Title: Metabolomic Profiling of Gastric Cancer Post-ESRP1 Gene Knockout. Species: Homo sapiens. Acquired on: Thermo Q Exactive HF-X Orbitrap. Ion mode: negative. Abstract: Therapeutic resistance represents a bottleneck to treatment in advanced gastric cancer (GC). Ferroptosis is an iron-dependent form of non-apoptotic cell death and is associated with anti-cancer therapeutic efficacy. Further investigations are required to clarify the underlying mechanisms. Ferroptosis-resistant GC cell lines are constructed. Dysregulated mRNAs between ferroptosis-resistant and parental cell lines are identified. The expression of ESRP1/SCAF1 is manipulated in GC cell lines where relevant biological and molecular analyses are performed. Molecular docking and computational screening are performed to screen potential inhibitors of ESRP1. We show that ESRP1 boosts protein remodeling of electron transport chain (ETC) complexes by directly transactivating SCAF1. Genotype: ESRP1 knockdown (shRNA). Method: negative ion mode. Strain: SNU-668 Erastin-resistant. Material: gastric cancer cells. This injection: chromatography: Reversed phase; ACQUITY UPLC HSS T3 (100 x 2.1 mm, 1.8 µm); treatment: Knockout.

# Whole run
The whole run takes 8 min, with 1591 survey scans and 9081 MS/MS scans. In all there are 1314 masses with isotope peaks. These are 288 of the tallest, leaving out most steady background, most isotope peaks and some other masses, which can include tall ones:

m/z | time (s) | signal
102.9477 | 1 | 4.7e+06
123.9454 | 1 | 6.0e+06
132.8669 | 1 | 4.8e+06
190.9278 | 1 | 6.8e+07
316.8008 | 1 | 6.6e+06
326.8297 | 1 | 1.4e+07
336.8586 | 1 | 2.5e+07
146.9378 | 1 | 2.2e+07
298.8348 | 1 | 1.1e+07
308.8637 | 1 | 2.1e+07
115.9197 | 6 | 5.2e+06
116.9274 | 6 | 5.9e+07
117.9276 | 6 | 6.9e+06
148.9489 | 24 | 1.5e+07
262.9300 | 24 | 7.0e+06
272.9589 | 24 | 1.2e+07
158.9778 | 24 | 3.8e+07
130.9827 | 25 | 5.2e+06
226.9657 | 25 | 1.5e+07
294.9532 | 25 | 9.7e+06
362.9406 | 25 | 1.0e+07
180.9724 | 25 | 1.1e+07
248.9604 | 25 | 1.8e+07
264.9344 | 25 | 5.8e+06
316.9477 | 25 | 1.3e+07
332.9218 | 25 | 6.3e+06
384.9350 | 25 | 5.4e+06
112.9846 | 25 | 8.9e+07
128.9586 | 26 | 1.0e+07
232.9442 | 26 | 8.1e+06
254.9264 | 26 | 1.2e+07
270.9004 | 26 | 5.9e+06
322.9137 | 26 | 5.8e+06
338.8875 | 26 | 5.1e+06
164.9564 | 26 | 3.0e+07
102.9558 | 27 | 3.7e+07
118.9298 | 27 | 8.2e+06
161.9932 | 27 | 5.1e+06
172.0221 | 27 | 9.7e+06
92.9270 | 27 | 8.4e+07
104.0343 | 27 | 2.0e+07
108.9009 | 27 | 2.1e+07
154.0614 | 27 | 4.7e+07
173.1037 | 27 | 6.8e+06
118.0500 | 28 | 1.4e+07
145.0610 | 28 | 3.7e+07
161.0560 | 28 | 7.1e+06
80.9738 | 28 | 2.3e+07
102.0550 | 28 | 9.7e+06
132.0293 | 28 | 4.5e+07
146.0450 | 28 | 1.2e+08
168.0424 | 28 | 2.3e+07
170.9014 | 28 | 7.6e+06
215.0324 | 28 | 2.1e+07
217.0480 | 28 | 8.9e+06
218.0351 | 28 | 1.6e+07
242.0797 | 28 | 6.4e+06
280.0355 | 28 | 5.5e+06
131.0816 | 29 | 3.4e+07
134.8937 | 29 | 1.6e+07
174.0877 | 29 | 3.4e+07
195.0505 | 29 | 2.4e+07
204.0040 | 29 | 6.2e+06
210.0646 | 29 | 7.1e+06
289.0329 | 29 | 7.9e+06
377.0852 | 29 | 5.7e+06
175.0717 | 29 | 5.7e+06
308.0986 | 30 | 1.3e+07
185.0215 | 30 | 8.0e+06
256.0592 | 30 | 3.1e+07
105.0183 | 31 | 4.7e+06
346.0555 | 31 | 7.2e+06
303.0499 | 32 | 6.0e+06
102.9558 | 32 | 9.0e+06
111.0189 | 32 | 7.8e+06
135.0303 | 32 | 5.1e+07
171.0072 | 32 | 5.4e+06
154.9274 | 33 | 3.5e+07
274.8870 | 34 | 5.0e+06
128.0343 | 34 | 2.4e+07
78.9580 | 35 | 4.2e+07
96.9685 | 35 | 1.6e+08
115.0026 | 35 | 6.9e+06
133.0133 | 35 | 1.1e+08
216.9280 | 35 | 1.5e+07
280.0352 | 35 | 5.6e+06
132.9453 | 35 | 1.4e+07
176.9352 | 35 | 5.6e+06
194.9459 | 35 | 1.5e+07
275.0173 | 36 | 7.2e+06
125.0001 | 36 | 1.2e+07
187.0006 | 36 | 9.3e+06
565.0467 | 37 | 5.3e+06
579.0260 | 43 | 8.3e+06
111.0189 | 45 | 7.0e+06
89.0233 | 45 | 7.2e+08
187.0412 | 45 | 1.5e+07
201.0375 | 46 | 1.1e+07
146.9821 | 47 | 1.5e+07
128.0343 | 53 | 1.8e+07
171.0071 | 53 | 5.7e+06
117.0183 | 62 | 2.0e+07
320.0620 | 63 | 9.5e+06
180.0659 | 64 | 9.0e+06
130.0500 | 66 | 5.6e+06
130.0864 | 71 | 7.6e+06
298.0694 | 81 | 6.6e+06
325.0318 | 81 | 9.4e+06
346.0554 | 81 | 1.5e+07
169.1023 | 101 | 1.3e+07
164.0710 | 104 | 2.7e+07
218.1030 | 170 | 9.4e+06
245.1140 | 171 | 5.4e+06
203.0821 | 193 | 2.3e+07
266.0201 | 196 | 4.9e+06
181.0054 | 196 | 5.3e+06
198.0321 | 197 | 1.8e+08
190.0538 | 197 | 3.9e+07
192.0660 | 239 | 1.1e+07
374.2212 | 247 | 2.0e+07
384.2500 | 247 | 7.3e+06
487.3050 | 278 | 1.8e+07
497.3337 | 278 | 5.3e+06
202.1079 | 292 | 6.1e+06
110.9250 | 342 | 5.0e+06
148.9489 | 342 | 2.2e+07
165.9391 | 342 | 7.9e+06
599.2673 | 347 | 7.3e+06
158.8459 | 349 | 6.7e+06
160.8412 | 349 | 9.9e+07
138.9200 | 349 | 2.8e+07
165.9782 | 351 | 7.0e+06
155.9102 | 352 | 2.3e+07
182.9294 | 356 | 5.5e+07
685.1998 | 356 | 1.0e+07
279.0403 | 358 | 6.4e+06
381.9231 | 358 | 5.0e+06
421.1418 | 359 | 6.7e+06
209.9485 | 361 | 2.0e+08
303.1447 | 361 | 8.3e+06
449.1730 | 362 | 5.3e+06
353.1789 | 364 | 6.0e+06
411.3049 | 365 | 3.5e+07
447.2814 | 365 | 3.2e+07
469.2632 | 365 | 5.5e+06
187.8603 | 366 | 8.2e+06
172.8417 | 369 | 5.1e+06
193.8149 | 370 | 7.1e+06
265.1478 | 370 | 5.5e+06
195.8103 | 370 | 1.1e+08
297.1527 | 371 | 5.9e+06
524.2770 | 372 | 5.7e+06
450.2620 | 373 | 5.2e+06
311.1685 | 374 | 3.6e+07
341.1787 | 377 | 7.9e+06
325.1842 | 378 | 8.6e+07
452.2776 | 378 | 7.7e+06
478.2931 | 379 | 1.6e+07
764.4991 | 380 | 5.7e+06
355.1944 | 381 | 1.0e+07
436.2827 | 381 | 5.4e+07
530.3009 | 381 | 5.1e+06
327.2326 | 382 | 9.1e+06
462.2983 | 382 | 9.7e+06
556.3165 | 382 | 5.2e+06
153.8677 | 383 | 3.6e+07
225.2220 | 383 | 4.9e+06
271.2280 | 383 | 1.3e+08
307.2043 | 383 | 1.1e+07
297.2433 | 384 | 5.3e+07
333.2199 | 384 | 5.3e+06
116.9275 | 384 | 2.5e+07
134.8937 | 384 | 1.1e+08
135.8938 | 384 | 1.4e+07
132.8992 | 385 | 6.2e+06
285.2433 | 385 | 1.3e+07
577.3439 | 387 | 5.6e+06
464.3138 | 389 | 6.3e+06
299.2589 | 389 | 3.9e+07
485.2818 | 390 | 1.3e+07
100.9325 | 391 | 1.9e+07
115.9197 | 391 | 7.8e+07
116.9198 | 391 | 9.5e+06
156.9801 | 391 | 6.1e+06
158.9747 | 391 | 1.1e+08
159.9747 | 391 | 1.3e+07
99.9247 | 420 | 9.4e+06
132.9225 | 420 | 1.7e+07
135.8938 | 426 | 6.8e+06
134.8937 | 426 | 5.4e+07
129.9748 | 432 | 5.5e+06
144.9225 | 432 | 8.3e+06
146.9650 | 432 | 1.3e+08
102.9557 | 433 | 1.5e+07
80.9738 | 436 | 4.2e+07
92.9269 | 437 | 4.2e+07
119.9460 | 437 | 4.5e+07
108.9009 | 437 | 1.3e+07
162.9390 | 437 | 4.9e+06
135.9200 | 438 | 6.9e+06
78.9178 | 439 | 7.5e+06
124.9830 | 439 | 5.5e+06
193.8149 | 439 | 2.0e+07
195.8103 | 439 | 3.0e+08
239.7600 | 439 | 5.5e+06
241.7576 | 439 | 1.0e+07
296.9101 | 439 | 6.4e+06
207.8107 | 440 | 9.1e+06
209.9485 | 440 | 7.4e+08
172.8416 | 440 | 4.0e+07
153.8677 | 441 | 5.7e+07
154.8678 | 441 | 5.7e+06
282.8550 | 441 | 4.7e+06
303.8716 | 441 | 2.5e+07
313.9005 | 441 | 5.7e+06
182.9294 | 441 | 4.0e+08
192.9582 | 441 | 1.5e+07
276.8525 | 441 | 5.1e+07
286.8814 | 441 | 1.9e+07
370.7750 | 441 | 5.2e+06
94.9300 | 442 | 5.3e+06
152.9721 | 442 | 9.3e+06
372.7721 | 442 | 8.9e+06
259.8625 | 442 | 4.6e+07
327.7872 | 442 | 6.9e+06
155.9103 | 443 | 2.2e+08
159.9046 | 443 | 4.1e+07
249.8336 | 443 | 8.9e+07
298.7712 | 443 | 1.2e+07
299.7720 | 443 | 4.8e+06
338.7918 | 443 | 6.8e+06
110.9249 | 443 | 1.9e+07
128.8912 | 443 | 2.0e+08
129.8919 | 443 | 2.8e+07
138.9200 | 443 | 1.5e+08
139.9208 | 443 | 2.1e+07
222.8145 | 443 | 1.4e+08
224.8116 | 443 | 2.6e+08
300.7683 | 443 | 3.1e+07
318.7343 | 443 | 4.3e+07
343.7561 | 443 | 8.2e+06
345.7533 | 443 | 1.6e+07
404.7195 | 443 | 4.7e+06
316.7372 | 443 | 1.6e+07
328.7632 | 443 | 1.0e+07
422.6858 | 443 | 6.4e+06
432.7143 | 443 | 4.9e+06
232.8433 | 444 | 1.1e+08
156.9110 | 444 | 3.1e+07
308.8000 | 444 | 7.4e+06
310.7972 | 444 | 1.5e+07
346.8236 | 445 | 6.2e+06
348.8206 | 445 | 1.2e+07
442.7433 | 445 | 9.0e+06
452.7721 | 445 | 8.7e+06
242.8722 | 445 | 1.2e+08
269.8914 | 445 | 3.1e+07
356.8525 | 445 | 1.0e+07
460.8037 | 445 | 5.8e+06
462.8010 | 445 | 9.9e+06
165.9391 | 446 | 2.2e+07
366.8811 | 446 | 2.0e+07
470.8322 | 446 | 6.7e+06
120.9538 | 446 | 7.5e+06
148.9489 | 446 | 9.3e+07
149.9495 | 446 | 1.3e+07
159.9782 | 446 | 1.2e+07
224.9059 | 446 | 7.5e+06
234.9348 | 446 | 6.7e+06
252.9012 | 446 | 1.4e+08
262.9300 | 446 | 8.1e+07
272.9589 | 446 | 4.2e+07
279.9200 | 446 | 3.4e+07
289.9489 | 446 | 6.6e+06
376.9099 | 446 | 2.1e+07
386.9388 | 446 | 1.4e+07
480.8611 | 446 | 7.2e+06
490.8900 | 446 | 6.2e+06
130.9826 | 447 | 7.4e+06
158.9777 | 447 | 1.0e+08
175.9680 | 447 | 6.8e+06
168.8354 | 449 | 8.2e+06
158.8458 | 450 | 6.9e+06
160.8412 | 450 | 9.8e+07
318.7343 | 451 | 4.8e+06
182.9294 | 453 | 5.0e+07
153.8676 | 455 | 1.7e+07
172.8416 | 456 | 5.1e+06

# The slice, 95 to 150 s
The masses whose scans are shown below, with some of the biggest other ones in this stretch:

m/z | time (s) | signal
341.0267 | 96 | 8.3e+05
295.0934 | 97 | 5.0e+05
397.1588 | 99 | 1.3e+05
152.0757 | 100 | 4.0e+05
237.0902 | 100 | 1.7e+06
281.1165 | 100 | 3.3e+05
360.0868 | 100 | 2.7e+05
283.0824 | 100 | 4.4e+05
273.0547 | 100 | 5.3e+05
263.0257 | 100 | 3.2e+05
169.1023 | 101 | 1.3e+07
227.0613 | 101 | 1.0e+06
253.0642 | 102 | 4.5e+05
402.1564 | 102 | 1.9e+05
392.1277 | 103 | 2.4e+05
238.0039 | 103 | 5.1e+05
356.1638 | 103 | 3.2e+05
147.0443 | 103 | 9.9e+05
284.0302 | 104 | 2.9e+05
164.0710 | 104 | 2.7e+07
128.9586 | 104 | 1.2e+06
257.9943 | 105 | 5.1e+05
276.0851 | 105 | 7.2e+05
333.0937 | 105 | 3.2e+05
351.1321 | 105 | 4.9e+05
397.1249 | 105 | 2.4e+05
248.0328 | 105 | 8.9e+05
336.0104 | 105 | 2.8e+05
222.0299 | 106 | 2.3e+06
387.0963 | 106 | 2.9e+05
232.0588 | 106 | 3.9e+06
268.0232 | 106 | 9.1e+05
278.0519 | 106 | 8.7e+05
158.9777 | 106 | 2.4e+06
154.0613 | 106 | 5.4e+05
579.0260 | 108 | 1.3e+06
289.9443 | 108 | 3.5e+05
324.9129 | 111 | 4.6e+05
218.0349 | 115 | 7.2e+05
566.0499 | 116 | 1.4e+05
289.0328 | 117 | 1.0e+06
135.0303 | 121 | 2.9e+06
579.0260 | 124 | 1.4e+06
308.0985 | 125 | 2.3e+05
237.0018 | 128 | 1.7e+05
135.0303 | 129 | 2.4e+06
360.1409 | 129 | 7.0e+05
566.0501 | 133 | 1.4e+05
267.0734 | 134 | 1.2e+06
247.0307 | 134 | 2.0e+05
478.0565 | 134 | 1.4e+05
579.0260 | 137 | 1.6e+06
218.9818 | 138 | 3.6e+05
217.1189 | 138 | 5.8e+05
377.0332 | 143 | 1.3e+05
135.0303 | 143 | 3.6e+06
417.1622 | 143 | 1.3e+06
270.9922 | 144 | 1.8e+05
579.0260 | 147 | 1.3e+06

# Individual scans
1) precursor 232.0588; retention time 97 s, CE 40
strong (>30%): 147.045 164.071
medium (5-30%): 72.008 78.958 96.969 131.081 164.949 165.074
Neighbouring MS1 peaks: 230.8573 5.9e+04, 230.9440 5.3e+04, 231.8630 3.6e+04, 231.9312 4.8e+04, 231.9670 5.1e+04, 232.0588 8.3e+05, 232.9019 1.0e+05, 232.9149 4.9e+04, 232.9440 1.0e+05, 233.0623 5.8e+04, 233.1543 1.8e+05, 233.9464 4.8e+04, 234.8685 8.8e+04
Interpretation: Likely Phenylalanine, NC(Cc1ccccc1)C(=O)O (C9H11NO2, [M-H+HCOONa]-). Another ion of the same compound would help confirm this. Estimated probability 0.84.
Peak formulas, by exact mass:
  164.071 = C9H10NO2- loss of CHNaO2
  147.045 = C9H7O2- loss of CH4NNaO2
  72.008 = C2H2NO2-

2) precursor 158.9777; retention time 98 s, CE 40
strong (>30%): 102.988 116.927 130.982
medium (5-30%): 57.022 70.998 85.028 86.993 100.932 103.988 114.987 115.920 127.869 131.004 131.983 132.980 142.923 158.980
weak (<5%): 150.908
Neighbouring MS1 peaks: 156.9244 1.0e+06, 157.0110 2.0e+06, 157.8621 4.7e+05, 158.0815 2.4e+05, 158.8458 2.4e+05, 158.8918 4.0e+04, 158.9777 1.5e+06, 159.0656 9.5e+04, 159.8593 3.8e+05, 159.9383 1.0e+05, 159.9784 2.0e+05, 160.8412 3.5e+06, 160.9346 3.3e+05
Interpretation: Precursor loses CO to 130.982, CO2 to 114.987. No formula scored well. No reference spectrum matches.

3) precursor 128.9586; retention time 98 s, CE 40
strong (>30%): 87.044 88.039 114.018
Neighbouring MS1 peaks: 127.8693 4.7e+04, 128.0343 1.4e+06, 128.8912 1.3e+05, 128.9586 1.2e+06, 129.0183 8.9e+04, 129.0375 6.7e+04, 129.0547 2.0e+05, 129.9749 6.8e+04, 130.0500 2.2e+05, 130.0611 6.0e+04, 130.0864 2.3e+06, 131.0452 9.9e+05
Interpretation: Composition C3HN2S2-; not identified further. A better scan would help confirm this. Much of the strong signal is not assigned to this ion.

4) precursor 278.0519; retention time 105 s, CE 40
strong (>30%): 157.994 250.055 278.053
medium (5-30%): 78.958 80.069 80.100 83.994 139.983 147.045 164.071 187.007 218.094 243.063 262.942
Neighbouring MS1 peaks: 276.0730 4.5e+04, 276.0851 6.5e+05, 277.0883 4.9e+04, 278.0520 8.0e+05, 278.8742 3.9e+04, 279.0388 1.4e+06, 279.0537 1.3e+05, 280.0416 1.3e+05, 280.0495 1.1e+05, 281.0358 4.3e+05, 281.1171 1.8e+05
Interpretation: Precursor loses CO to 250.055. Tentative formulas, best first: C10H16NO4S2-, score 0.33. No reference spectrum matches.

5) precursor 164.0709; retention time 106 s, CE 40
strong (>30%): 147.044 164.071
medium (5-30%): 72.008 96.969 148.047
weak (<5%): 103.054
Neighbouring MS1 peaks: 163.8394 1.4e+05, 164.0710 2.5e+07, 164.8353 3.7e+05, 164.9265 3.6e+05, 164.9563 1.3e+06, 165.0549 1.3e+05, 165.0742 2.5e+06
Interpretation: Comes out with scan 1, and together they fit one molecule, C9H11NO2, as [M-H+HCOONa]- there and [M-H]- here. Putatively Phenylalanine (C9H11NO2, [M-H]-): C(N)(Cc1ccccc1)C(=O)O. Class: Carboxylic acids and derivatives.
Peak formulas, by exact mass:
  164.071 = precursor
  147.044 = C9H7O2- loss of NH3
  72.008 = C2H2NO2- loss of C7H8

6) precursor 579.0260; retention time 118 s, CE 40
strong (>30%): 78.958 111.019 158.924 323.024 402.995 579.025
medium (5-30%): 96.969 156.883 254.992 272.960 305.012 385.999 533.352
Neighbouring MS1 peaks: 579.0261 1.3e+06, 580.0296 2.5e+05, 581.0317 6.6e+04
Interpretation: Composition C15H21N2O18P2-; not identified further. Estimated probability 0.99. Class: Pyrimidine nucleotides.
Peak formulas, by exact mass:
  579.025 = precursor
  385.999 = C13H8NO13-
  323.024 = C10H11O12-
  305.012 = C14H11O4P2-
  111.019 = C4H3N2O2-
  96.969 = H2O4P-
  78.958 = O3P-

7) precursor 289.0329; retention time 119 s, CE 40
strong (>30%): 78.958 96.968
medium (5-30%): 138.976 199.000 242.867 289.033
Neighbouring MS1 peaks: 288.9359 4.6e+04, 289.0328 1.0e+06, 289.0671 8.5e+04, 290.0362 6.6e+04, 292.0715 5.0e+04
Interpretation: C7H14O10P-; most likely C7H15O10P as [M-H]-. No structure assigned. Estimated probability 0.99. Class: Organooxygen compounds.
Possible structures for C7H15O10P [M-H]- (probability):
  Sedoheptulose 7-phosphate, O=C(CO)C(O)C(O)C(O)C(O)COP(=O)(O)O 0.53
  O=P(O)(O)OCC1OC(O)(CO)C(O)C(O)C1O 0.05
  not listed 0.42
Peak formulas, by exact mass:
  289.033 = precursor
  199.000 = C4H8O7P- loss of C3H6O3
  96.968 = H2O4P-
  78.958 = O3P-

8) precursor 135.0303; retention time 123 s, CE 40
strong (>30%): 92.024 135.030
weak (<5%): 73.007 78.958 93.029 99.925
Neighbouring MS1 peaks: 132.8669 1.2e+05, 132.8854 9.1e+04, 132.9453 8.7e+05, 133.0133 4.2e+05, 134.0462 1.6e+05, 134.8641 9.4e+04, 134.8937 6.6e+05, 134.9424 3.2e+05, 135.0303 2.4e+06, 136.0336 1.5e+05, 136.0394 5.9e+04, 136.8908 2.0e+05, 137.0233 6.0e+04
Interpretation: Composition C5H3N4O-; not identified further. Estimated probability 0.92.
Peak formulas, by exact mass:
  135.030 = precursor
  92.024 = C4H2N3- loss of HNCO

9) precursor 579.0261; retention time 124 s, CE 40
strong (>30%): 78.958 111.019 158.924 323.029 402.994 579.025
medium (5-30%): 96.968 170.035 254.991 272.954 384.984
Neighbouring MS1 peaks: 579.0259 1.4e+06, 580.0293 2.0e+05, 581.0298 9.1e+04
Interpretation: Composition C15H21N2O18P2-; not identified further. Estimated probability 0.99.
Peak formulas, by exact mass:
  579.025 = precursor
  323.029 = C7H17O10P2-
  254.991 = C6H8O9P-
  111.019 = C4H3N2O2-
  78.958 = O3P-

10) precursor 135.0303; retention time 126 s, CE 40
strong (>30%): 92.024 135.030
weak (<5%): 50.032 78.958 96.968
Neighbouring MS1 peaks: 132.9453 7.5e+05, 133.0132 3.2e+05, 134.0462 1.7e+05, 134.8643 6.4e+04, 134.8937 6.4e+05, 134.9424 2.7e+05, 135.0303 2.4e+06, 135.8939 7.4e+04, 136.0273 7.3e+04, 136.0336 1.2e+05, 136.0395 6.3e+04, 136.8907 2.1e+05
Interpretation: Composition C5H3N4O-; not identified further. Estimated probability 0.92.
Peak formulas, by exact mass:
  135.030 = precursor
  92.024 = C4H2N3- loss of HNCO

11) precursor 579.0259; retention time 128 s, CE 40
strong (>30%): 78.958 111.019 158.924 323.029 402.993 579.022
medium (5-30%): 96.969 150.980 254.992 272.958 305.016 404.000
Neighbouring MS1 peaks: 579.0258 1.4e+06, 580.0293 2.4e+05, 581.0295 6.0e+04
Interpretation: Composition C15H21N2O18P2-; not identified further. Estimated probability 0.99. Class: Pyrimidine nucleotides.
Peak formulas, by exact mass:
  579.022 = precursor
  404.000 = C13H11NO12P-
  402.993 = C9H13N2O12P2-
  305.016 = C9H10N2O8P-
  150.980 = C3H4O5P-
  111.019 = C4H3N2O2-
  96.969 = H2O4P-
  78.958 = O3P-

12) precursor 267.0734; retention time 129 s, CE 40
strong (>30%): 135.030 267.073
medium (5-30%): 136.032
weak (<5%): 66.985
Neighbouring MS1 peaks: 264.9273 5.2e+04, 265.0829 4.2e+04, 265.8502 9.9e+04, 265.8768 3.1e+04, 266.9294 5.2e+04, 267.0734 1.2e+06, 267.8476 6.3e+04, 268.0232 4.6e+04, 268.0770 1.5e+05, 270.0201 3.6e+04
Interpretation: C10H11N4O5-; most likely C10H12N4O5 as [M-H]-. No structure assigned. Estimated probability 0.92.
Possible structures for C10H12N4O5 [M-H]- (probability):
  Inosine, O=c1nc[nH]c2c1ncn2C1OC(CO)C(O)C1O 0.38
  Allopurinol riboside, OCC1OC(n2ncc3c(O)ncnc32)C(O)C1O 0.12
  O=c1c2[nH]cnc2ncn1C1OC(CO)C(O)C1O 0.04
  not listed 0.46
Peak formulas, by exact mass:
  267.073 = precursor
  135.030 = C5H3N4O-

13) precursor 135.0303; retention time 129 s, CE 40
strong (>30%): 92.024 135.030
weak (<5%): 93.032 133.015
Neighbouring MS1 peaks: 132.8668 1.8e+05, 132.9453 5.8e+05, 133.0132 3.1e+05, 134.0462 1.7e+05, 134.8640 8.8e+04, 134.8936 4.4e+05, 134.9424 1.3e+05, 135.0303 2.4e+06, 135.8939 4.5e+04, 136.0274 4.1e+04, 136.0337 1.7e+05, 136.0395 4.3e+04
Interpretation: Composition C5H3N4O-; not identified further. Estimated probability 1.00. Class: Imidazopyrimidines.
Peak formulas, by exact mass:
  135.030 = precursor
  92.024 = C4H2N3- loss of HNCO

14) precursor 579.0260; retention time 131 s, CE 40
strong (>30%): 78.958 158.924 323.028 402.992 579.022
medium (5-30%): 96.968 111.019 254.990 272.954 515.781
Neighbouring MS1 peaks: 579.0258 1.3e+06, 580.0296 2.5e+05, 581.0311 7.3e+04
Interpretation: Neutral formula C15H22N2O18P2 ([M-H]-); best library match Uridine 5'-diphosphoglucuronic acid, SMILES O=C(O)C1OC(OP(=O)(O)OP(=O)(O)OCC2OC(n3ccc(O)nc3=O)C(O)C2O)C(O)C(O)C1O. A positional isomer or stereoisomer could give the same spectrum. Class: Nucleosides, nucleotides, and analogues > Pyrimidine nucleotides.
Peak formulas, by exact mass:
  579.022 = precursor
  402.992 = C9H13N2O12P2-
  254.990 = C6H8O9P-
  111.019 = C4H3N2O2-
  96.968 = H2O4P-
  78.958 = O3P-

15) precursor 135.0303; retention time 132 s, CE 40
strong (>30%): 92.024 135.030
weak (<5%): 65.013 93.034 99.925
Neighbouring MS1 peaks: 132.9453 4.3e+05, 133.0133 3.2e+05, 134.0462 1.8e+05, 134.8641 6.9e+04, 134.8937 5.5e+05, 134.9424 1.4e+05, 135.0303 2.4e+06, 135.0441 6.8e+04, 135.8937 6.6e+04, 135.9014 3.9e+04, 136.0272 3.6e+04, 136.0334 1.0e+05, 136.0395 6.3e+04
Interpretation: Composition C5H3N4O-; not identified further. Estimated probability 0.92.
Peak formulas, by exact mass:
  135.030 = precursor
  92.024 = C4H2N3- loss of HNCO
  65.013 = C3HN2- loss of C2H2N2O

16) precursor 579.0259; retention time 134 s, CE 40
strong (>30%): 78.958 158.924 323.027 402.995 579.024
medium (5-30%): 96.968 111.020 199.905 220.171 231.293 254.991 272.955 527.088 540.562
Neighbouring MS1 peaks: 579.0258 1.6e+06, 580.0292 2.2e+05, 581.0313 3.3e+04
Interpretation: C15H22N2O18P2, seen as [M-H]-. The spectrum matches Uridine 5'-diphosphoglucuronic acid, C1(O)C(C(=O)O)OC(OP(=O)(O)OP(=O)(O)OCC2OC(n3ccc(O)nc3=O)C(O)C2O)C(O)C1O (MSI level 2). No standard was run, so an isomer is possible.
Peak formulas, by exact mass:
  579.024 = precursor
  402.995 = C14H13O10P2-
  323.027 = C9H12N2O9P-
  111.020 = C4H3N2O2-
  78.958 = O3P-

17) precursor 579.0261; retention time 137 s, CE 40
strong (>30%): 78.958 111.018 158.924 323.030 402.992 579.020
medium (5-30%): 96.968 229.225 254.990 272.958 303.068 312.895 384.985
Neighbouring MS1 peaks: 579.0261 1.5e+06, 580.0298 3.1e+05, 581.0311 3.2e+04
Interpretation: Composition C15H21N2O18P2-; not identified further. Estimated probability 0.99. Class: Pyrimidine nucleotides.
Peak formulas, by exact mass:
  579.020 = precursor
  402.992 = C9H13N2O12P2-
  323.030 = C14H12O7P-
  254.990 = C6H8O9P-
  111.018 = C4H3N2O2-
  96.968 = H2O4P-
  78.958 = O3P-

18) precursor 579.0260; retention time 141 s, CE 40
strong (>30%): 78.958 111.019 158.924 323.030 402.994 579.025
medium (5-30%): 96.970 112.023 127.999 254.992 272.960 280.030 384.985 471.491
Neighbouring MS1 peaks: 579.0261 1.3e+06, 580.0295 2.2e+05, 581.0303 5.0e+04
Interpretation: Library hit: Uridine 5'-diphosphoglucuronic acid; C15H22N2O18P2; [M-H]-; O=C(O)C1OC(OP(=O)(O)OP(=O)(O)OCC2OC(n3ccc(O)nc3=O)C(O)C2O)C(O)C(O)C1O. Stereochemistry is not determined.
Peak formulas, by exact mass:
  579.025 = precursor
  384.985 = C14H11O9P2-
  323.030 = C14H12O7P-
  111.019 = C4H3N2O2-
  96.970 = H2O4P-
  78.958 = O3P-

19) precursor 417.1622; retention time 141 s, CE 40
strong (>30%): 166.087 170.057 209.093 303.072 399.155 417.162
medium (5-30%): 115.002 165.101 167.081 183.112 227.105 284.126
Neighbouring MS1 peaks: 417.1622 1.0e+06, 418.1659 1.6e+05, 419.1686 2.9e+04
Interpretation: C16H25N4O9-; most likely C16H26N4O9 as [M-H]-. No structure assigned. Estimated probability 0.96. Class: Polypeptides.
Peak formulas, by exact mass:
  417.162 = precursor
  303.072 = C13H11N4O5-
  284.126 = C15H16N4O2-•
  227.105 = C13H13N3O-•
  170.057 = C8H10O4-•
  167.081 = C8H11N2O2-
  166.087 = C9H12NO2-
  115.002 = C4H3O4-

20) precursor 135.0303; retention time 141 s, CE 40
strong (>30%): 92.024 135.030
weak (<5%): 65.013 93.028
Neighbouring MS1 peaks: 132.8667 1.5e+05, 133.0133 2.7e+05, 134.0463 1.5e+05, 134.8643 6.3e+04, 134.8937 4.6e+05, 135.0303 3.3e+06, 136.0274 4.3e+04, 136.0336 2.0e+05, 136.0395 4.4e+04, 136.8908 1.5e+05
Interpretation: Composition C5H3N4O-; not identified further. Estimated probability 1.00. Class: Imidazopyrimidines.
Peak formulas, by exact mass:
  135.030 = precursor
  92.024 = C4H2N3- loss of HNCO

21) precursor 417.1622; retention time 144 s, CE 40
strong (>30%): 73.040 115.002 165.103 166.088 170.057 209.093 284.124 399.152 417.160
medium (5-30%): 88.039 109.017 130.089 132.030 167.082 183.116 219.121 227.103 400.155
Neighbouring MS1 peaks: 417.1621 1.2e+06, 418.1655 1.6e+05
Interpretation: C16H25N4O9-; most likely C16H26N4O9 as [M-H]-. No structure assigned. Estimated probability 0.95. Class: Polypeptides.
Peak formulas, by exact mass:
  417.160 = precursor
  284.124 = C12H18N3O5-
  227.103 = C10H15N2O4-
  183.116 = C14H15-
  170.057 = C6H8N3O3-
  167.082 = C8H11N2O2-
  165.103 = C9H13N2O-
  132.030 = C4H6NO4-
  115.002 = C4H3O4-
  109.017 = C5H3NO2-•
  88.039 = C3H6NO2-
  73.040 = C2H5N2O-

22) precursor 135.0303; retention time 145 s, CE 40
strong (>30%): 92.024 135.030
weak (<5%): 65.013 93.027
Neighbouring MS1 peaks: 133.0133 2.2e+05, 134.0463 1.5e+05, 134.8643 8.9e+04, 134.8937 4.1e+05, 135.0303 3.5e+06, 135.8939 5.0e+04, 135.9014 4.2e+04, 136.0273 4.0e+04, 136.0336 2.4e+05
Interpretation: Composition C5H3N4O-; not identified further. Estimated probability 1.00. Class: Imidazopyrimidines.
Peak formulas, by exact mass:
  135.030 = precursor
  92.024 = C4H2N3- loss of HNCO
  65.013 = C3HN2- loss of C2H2N2O

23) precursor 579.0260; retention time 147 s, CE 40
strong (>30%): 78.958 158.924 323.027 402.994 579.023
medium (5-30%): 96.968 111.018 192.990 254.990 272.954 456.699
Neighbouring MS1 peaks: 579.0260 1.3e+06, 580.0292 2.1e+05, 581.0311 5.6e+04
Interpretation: Composition C15H21N2O18P2-; not identified further. Estimated probability 0.99.
Peak formulas, by exact mass:
  579.023 = precursor
  254.990 = C6H8O9P-
  192.990 = C5H6O6P-
  111.018 = C4H3N2O2-
  96.968 = H2O4P-
  78.958 = O3P-

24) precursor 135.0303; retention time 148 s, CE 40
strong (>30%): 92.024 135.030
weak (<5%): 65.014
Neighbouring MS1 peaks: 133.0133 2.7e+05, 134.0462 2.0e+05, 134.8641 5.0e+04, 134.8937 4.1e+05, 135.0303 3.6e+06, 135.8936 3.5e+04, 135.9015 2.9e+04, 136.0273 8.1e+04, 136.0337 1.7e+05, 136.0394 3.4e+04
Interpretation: Composition C5H3N4O-; not identified further. Estimated probability 1.00. Class: Imidazopyrimidines.
Peak formulas, by exact mass:
  135.030 = precursor
  92.024 = C4H2N3- loss of HNCO
  65.014 = C3HN2- loss of C2H2N2O

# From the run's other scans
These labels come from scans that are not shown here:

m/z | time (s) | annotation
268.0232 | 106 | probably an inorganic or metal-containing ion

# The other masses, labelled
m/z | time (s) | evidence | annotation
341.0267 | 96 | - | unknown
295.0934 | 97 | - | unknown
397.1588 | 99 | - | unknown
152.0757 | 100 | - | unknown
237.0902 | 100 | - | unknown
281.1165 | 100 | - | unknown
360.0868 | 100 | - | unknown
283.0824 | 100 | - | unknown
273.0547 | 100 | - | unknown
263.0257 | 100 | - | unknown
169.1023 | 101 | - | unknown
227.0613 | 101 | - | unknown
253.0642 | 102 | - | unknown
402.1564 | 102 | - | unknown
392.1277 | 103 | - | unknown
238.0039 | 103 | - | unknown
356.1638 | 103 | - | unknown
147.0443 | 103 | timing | probably an in-source fragment of the molecule that gives 164.0710 (putatively Phenylalanine)
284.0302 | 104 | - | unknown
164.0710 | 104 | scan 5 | putatively Phenylalanine, C9H11NO2 [M-H]-
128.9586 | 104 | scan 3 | probably C3HN2S2- (the spectrum may be mixed)
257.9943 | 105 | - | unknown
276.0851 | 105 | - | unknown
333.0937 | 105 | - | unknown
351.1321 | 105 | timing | probably [2M+Na-2H]- of the molecule that gives 164.0710 (putatively Phenylalanine)
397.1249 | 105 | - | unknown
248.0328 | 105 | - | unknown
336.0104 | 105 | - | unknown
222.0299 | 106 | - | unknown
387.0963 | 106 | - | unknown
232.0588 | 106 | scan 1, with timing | probably [M-H+HCOONa]- of the molecule that gives 164.0710 (putatively Phenylalanine)
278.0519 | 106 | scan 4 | unknown
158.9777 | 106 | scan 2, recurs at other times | unknown (perhaps background, or a peak's tail)
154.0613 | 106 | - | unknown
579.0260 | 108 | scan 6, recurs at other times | C15H21N2O18P2- (perhaps background, or a peak's tail)
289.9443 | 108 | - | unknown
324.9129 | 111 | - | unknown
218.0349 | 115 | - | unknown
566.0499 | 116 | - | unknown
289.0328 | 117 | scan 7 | probably C7H15O10P [M-H]-
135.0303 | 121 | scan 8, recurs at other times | C5H3N4O- (perhaps background, or a peak's tail)
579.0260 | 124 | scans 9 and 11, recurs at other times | C15H21N2O18P2- (perhaps background, or a peak's tail)
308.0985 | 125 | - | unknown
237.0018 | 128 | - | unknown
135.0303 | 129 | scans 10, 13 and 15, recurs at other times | C5H3N4O- (perhaps background, or a peak's tail)
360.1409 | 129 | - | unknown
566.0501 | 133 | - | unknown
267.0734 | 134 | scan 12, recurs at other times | probably C10H12N4O5 [M-H]- (perhaps background, or a peak's tail)
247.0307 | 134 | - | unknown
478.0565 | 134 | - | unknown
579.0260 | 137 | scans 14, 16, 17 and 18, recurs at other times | putatively Uridine 5'-diphosphoglucuronic acid or an isomer, C15H22N2O18P2 [M-H]- (perhaps background, or a peak's tail)
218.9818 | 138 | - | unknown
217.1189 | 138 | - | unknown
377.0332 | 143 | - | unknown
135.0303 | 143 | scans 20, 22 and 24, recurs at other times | C5H3N4O- (perhaps background, or a peak's tail)
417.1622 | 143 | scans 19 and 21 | probably C16H26N4O9 [M-H]-
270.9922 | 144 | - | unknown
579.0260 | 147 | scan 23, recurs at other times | C15H21N2O18P2- (perhaps background, or a peak's tail)

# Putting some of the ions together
- At 104 s, 4 masses probably come from one molecule, putatively Phenylalanine (C9H11NO2): 164.0710 [M-H]-, 232.0588 [M-H+HCOONa]-, 351.1321 [2M+Na-2H]- and 147.0443 fragment.